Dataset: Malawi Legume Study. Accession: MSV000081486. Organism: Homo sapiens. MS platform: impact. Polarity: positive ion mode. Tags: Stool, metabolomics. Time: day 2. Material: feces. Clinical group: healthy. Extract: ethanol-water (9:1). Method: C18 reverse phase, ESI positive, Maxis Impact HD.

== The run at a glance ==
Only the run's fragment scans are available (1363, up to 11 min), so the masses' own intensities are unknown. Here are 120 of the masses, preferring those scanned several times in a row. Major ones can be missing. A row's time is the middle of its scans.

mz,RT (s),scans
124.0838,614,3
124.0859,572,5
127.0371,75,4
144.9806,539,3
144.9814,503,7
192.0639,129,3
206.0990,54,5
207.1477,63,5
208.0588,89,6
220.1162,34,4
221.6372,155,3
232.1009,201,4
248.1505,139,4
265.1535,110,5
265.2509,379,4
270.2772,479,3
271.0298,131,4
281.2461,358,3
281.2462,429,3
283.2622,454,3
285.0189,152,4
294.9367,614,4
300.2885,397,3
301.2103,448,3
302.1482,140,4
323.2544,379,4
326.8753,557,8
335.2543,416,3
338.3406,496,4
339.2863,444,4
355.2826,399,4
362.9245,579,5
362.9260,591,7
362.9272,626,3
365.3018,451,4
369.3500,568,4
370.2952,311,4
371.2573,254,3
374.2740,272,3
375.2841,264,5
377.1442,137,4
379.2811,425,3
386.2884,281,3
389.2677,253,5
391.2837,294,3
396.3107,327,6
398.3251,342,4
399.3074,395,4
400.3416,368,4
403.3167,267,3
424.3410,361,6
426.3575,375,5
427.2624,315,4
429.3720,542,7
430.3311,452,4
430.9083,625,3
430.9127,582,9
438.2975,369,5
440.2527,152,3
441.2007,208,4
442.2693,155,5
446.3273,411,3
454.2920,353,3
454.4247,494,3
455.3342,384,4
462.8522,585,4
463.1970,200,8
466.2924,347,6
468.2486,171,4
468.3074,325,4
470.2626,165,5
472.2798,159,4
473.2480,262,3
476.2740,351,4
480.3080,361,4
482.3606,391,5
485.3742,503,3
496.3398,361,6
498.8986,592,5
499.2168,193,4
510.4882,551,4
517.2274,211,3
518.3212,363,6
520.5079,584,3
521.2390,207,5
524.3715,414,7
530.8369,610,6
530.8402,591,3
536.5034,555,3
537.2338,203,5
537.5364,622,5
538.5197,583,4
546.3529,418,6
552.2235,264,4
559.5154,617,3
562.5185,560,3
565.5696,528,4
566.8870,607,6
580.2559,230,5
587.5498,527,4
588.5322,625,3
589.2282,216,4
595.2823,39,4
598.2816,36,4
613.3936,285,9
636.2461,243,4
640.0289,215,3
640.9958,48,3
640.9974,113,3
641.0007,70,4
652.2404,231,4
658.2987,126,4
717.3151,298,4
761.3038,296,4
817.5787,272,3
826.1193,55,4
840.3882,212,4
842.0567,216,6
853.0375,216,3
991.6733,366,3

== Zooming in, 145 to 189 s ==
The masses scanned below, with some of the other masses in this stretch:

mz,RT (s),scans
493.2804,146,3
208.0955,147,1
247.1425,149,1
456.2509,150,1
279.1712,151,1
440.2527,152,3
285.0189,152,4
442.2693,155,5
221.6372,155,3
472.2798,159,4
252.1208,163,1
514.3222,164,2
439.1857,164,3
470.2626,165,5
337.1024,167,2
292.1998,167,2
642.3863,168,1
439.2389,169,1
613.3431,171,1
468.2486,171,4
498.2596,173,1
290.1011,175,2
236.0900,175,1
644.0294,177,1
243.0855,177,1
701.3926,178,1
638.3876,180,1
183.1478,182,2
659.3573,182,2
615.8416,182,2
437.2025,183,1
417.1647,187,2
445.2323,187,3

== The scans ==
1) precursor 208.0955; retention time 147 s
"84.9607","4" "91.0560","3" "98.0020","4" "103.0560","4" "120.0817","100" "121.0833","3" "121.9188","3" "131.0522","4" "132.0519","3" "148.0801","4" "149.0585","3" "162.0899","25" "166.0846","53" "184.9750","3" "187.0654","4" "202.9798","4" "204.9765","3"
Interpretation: N-acetylphenylalanine, C11H13NO3, [M+H]+, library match (level 2). SMILES CC(=O)NC(Cc1ccccc1)C(=O)O Regioisomers cannot be ruled out by MS2.
Fragment ions: m/z 166.0846 C9H12NO2+; m/z 162.0899 C10H12NO+; m/z 149.0585 C9H9O2+ (*C(Cc1ccccc1)C(=O)O)

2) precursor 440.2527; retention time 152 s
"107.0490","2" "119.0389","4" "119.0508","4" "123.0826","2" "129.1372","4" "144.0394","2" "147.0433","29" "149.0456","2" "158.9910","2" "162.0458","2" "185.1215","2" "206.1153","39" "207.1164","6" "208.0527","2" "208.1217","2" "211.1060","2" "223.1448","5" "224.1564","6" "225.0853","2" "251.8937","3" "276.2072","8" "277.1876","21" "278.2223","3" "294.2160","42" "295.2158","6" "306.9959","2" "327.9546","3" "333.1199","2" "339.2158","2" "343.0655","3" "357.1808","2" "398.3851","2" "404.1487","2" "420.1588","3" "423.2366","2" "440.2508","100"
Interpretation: Likely formula C25H33N3O4 ([M+H]+, ion C25H34N3O4+). Confidence 0.94. Likely class: Cinnamic acids and derivatives.
Candidates for C25H33N3O4 [M+H]+, with the chance of each: NCCCCN(CCCNC(=O)CCc1ccc(O)cc1)C(=O)C=Cc1ccc(O)cc1 (in silico), p=13%; O=C(C=Cc1ccc(O)cc1)NCCCCNCCCNC(=O)CCc1ccc(O)cc1 (in silico), p=9%; something else, p=78%
Fragment ions: m/z 440.2508 precursor; m/z 295.2158 C20H27N2+; m/z 294.2160 C16H28N3O2+; m/z 278.2223 C16H28N3O+; m/z 277.1876 C16H25N2O2+; m/z 225.0853 C10H13N2O4+; m/z 224.1564 C17H20+•; m/z 211.1060 C10H15N2O3+; m/z 206.1153 C12H16NO2+; m/z 147.0433 C9H7O2+; m/z 144.0394 C4H6N3O3+; m/z 129.1372 C7H17N2+; m/z 107.0490 C7H7O+

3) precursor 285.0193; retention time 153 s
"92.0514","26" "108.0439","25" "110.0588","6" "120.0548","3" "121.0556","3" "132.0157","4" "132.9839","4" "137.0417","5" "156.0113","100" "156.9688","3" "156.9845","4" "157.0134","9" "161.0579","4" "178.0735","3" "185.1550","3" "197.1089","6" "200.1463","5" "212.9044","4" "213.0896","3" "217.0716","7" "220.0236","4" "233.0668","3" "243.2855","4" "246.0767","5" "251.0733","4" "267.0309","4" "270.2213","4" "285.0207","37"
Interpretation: Tentative: Sulfachloropyridazine (C10H9ClN4O2S, [M+H]+), Nc1ccc(S(=O)(=O)Nc2ccc(Cl)nn2)cc1, or a close isomer. The spectrum does not separate it from Sulfaclozine (Nc1ccc(S(=O)(=O)Nc2cncc(Cl)n2)cc1).
Fragment ions: m/z 285.0207 precursor; m/z 156.0113 C6H6NO2S+; m/z 120.0548 C6H6N3+; m/z 110.0588 C6H8NO+; m/z 108.0439 C6H6NO+

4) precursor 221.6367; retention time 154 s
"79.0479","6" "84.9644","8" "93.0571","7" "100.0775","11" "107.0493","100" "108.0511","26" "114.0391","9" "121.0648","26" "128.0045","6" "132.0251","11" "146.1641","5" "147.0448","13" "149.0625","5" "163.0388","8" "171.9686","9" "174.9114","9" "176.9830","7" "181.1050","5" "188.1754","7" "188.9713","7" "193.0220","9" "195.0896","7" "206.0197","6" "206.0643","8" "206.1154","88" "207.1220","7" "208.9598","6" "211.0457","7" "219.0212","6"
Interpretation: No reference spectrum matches. No formula scored well.

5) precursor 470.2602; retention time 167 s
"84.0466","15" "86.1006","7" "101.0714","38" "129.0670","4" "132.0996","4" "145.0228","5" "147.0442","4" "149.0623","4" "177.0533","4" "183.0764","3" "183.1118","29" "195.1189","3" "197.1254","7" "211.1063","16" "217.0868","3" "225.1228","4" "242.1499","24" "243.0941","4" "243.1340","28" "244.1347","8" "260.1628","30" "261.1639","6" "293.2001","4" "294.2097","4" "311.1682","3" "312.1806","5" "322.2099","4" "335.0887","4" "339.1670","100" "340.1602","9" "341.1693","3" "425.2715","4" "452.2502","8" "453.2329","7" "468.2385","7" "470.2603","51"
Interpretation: Likely formula C21H35N5O7 ([M+H]+, ion C21H36N5O7+). Confidence 0.95.
Candidates for C21H35N5O7 [M+H]+, with the chance of each: CC(C)CC(NC(=O)C(CCC(N)=O)NC(=O)C(NC(=O)C1CCC(=O)N1)C(C)C)C(=O)O (in silico), p=12%; CCC(C)C(NC(=O)C(CCC(N)=O)NC(=O)C(NC(=O)C1CCC(=O)N1)C(C)C)C(=O)O (in silico), p=7%; something else, p=81%
Fragment ions: m/z 470.2603 precursor; m/z 453.2329 C21H33N4O7+; m/z 452.2502 C21H34N5O6+; m/z 340.1602 C14H22N5O5+; m/z 312.1806 C16H26NO5+; m/z 260.1628 C16H22NO2+; m/z 243.1340 C11H19N2O4+; m/z 225.1228 C11H17N2O3+; m/z 211.1063 C10H15N2O3+; m/z 183.1118 C9H15N2O2+; m/z 177.0533 C10H9O3+; m/z 145.0228 C4H5N2O4+; m/z 101.0714 C4H9N2O+

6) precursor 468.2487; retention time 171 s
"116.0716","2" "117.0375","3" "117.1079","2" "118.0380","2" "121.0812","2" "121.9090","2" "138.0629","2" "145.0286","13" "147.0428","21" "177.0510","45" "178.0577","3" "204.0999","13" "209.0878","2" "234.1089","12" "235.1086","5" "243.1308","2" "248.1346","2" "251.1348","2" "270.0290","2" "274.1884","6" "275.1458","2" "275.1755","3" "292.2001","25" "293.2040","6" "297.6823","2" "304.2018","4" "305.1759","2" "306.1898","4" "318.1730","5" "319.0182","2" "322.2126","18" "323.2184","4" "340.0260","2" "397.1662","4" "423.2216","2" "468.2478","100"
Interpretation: Ion formula C26H34N3O5+; adduct and structure open. Confidence 1.00.
Fragment ions: m/z 468.2478 precursor; m/z 318.1730 C21H22N2O+•; m/z 292.2001 C16H26N3O2+; m/z 275.1755 C16H23N2O2+; m/z 274.1884 C16H24N3O+; m/z 235.1086 C15H13N3+•; m/z 234.1089 C8H16N3O5+; m/z 204.0999 C12H14NO2+; m/z 147.0428 C9H7O2+; m/z 145.0286 C9H5O2+

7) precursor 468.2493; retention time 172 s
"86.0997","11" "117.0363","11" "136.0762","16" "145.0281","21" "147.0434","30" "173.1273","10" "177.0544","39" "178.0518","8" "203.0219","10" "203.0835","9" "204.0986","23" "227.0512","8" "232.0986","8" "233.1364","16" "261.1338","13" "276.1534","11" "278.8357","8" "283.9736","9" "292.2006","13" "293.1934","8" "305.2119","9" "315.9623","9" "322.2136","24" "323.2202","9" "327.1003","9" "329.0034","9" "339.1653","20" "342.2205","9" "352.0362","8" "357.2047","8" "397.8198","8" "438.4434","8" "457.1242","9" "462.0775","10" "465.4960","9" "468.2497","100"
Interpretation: Best ion formula, uncertain: C26H34N3O5+. Confidence 0.59.
Fragment ions: m/z 468.2497 precursor; m/z 357.2047 C22H29O4+; m/z 342.2205 C25H28N+; m/z 322.2136 C22H28NO+; m/z 305.2119 C22H27N+•; m/z 292.2006 C16H26N3O2+; m/z 276.1534 C11H22N3O5+; m/z 261.1338 C15H19NO3+•; m/z 233.1364 C11H21O5+; m/z 232.0986 C16H12N2+•; m/z 227.0512 C8H9N3O5+•; m/z 203.0835 C16H11+; m/z 177.0544 C10H9O3+; m/z 173.1273 C8H17N2O2+; m/z 147.0434 C9H7O2+; m/z 145.0281 C9H5O2+

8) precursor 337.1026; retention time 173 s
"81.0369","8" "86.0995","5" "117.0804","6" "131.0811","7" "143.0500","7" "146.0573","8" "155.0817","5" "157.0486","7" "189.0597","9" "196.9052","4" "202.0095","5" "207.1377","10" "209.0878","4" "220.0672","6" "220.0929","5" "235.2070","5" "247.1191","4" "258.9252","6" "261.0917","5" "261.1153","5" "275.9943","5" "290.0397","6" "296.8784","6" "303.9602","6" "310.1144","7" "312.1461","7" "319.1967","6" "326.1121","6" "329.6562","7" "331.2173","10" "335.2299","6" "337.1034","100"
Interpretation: Ion formula C18H18NaO5+; adduct and structure open. This ion alone may not settle the call.

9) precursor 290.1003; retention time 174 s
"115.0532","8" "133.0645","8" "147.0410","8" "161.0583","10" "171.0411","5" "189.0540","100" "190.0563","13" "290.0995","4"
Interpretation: Best ion formula, uncertain: C15H16NO5+. Confidence 0.80.
Fragment ions: m/z 290.0995 precursor; m/z 189.0540 C11H9O3+; m/z 161.0583 C10H9O2+; m/z 133.0645 C9H9O+; m/z 115.0532 C9H7+

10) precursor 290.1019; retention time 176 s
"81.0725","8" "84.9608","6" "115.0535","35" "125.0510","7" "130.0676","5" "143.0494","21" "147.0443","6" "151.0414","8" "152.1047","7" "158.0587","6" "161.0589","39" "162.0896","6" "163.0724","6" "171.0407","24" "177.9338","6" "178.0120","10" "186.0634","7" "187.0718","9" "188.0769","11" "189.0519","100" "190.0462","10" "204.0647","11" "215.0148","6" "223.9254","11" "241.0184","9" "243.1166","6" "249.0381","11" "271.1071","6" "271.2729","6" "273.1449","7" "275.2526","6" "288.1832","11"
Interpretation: Likely formula C15H15NO5 ([M+H]+, ion C15H16NO5+). Some main peaks are unassigned, so the spectrum may be mixed.

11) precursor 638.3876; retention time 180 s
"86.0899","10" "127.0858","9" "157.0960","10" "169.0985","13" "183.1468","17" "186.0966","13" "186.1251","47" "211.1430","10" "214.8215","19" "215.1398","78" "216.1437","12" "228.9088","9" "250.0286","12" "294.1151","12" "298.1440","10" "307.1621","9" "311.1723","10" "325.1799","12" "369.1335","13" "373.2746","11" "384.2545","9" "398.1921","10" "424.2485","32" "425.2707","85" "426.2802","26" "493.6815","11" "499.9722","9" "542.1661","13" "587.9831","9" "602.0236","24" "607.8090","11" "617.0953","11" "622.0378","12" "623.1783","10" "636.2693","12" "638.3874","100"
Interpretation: Likely formula C30H51N7O8 ([M+H]+, ion C30H52N7O8+). Confidence 0.83. Likely class: Polypeptides. This scan alone may not settle the call.
Fragment ions: m/z 638.3874 precursor; m/z 424.2485 C15H34N7O7+; m/z 398.1921 C18H28N3O7+; m/z 215.1398 C13H17N3+•; m/z 211.1430 C11H19N2O2+; m/z 186.0966 C6H12N5O2+; m/z 157.0960 C7H13N2O2+; m/z 127.0858 C6H11N2O+

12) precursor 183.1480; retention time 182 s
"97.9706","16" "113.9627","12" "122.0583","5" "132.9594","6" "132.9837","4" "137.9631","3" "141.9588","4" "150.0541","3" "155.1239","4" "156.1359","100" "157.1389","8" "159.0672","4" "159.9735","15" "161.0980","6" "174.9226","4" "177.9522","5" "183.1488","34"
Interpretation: Ion formula C10H19N2O+; adduct and structure open. This scan alone may not settle the call. Some main peaks are unassigned, so the spectrum may be mixed.

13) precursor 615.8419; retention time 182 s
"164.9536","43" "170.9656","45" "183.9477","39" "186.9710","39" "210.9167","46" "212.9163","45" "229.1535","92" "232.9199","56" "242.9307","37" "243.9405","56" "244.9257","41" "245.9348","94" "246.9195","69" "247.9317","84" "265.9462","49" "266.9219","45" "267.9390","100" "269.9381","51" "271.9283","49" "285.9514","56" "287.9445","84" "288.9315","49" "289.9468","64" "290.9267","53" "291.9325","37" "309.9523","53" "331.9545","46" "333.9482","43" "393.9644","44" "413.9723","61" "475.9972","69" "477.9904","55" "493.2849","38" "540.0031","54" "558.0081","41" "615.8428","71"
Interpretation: Reads as inorganic or metal-containing ion. This scan alone may not settle the call. Confidence 0.78.

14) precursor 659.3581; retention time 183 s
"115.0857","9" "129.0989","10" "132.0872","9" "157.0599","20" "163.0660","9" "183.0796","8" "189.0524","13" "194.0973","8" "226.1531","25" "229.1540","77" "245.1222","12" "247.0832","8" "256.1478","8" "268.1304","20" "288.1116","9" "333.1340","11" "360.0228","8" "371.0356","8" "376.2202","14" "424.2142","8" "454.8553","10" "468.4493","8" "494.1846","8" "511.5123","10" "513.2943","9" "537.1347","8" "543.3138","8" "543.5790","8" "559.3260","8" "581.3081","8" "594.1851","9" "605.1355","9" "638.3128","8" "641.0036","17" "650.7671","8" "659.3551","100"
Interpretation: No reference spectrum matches. No formula scored well. Mass differences fit C6H6 to 581.3081. Small ions: 115.0857 C5H11N2O+.

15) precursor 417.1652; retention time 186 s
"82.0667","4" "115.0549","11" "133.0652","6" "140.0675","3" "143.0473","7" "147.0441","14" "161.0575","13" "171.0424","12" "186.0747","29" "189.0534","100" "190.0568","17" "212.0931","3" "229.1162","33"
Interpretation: Best ion formula, uncertain: C21H25N2O7+. Confidence 0.63.
Fragment ions: m/z 229.1162 C10H17N2O4+; m/z 189.0534 C11H9O3+; m/z 186.0747 C8H12NO4+; m/z 171.0424 C11H7O2+; m/z 147.0441 C9H7O2+; m/z 143.0473 C10H7O+; m/z 133.0652 C9H9O+

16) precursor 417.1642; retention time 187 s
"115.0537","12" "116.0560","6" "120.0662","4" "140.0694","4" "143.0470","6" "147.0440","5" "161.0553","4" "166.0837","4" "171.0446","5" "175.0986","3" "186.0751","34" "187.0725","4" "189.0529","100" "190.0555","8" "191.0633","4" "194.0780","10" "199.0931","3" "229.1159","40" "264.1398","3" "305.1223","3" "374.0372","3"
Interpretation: Best ion formula, uncertain: C21H25N2O7+. Confidence 0.63.
Fragment ions: m/z 229.1159 C10H17N2O4+; m/z 189.0529 C11H9O3+; m/z 186.0751 C8H12NO4+; m/z 161.0553 C5H9N2O4+; m/z 147.0440 C9H7O2+; m/z 140.0694 C7H10NO2+; m/z 115.0537 C9H7+

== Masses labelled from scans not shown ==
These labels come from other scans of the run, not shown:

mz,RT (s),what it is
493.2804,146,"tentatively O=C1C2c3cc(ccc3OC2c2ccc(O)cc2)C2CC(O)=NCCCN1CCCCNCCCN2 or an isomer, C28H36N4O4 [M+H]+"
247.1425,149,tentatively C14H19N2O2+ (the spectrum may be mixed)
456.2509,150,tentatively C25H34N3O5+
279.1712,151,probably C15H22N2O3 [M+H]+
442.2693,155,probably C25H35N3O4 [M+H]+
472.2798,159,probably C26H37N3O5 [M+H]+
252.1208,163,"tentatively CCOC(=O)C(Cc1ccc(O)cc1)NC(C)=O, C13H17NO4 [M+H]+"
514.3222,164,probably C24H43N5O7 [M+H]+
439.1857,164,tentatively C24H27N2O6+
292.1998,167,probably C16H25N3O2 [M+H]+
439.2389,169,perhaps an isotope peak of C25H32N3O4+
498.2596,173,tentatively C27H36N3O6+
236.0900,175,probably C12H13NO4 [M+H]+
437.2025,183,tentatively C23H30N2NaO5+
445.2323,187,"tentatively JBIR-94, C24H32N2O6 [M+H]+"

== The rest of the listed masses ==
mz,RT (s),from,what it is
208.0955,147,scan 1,"putatively N-acetylphenylalanine, C11H13NO3 [M+H]+"
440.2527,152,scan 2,probably C25H33N3O4 [M+H]+
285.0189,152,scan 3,"tentatively Sulfachloropyridazine or an isomer, C10H9ClN4O2S [M+H]+, often an added standard"
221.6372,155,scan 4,unknown
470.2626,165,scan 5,probably C21H35N5O7 [M+H]+
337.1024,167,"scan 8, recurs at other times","probably C18H18NaO5+ (perhaps background, or a peak's tail)"
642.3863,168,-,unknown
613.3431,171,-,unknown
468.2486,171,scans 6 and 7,C26H34N3O5+
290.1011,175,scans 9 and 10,probably C15H15NO5 [M+H]+ (the spectrum may be mixed)
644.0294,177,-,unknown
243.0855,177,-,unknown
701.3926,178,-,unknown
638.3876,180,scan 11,probably C30H51N7O8 [M+H]+
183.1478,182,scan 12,probably C10H19N2O+ (the spectrum may be mixed)
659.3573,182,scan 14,unknown
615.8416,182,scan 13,probably an inorganic or metal-containing ion
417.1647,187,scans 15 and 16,tentatively C21H25N2O7+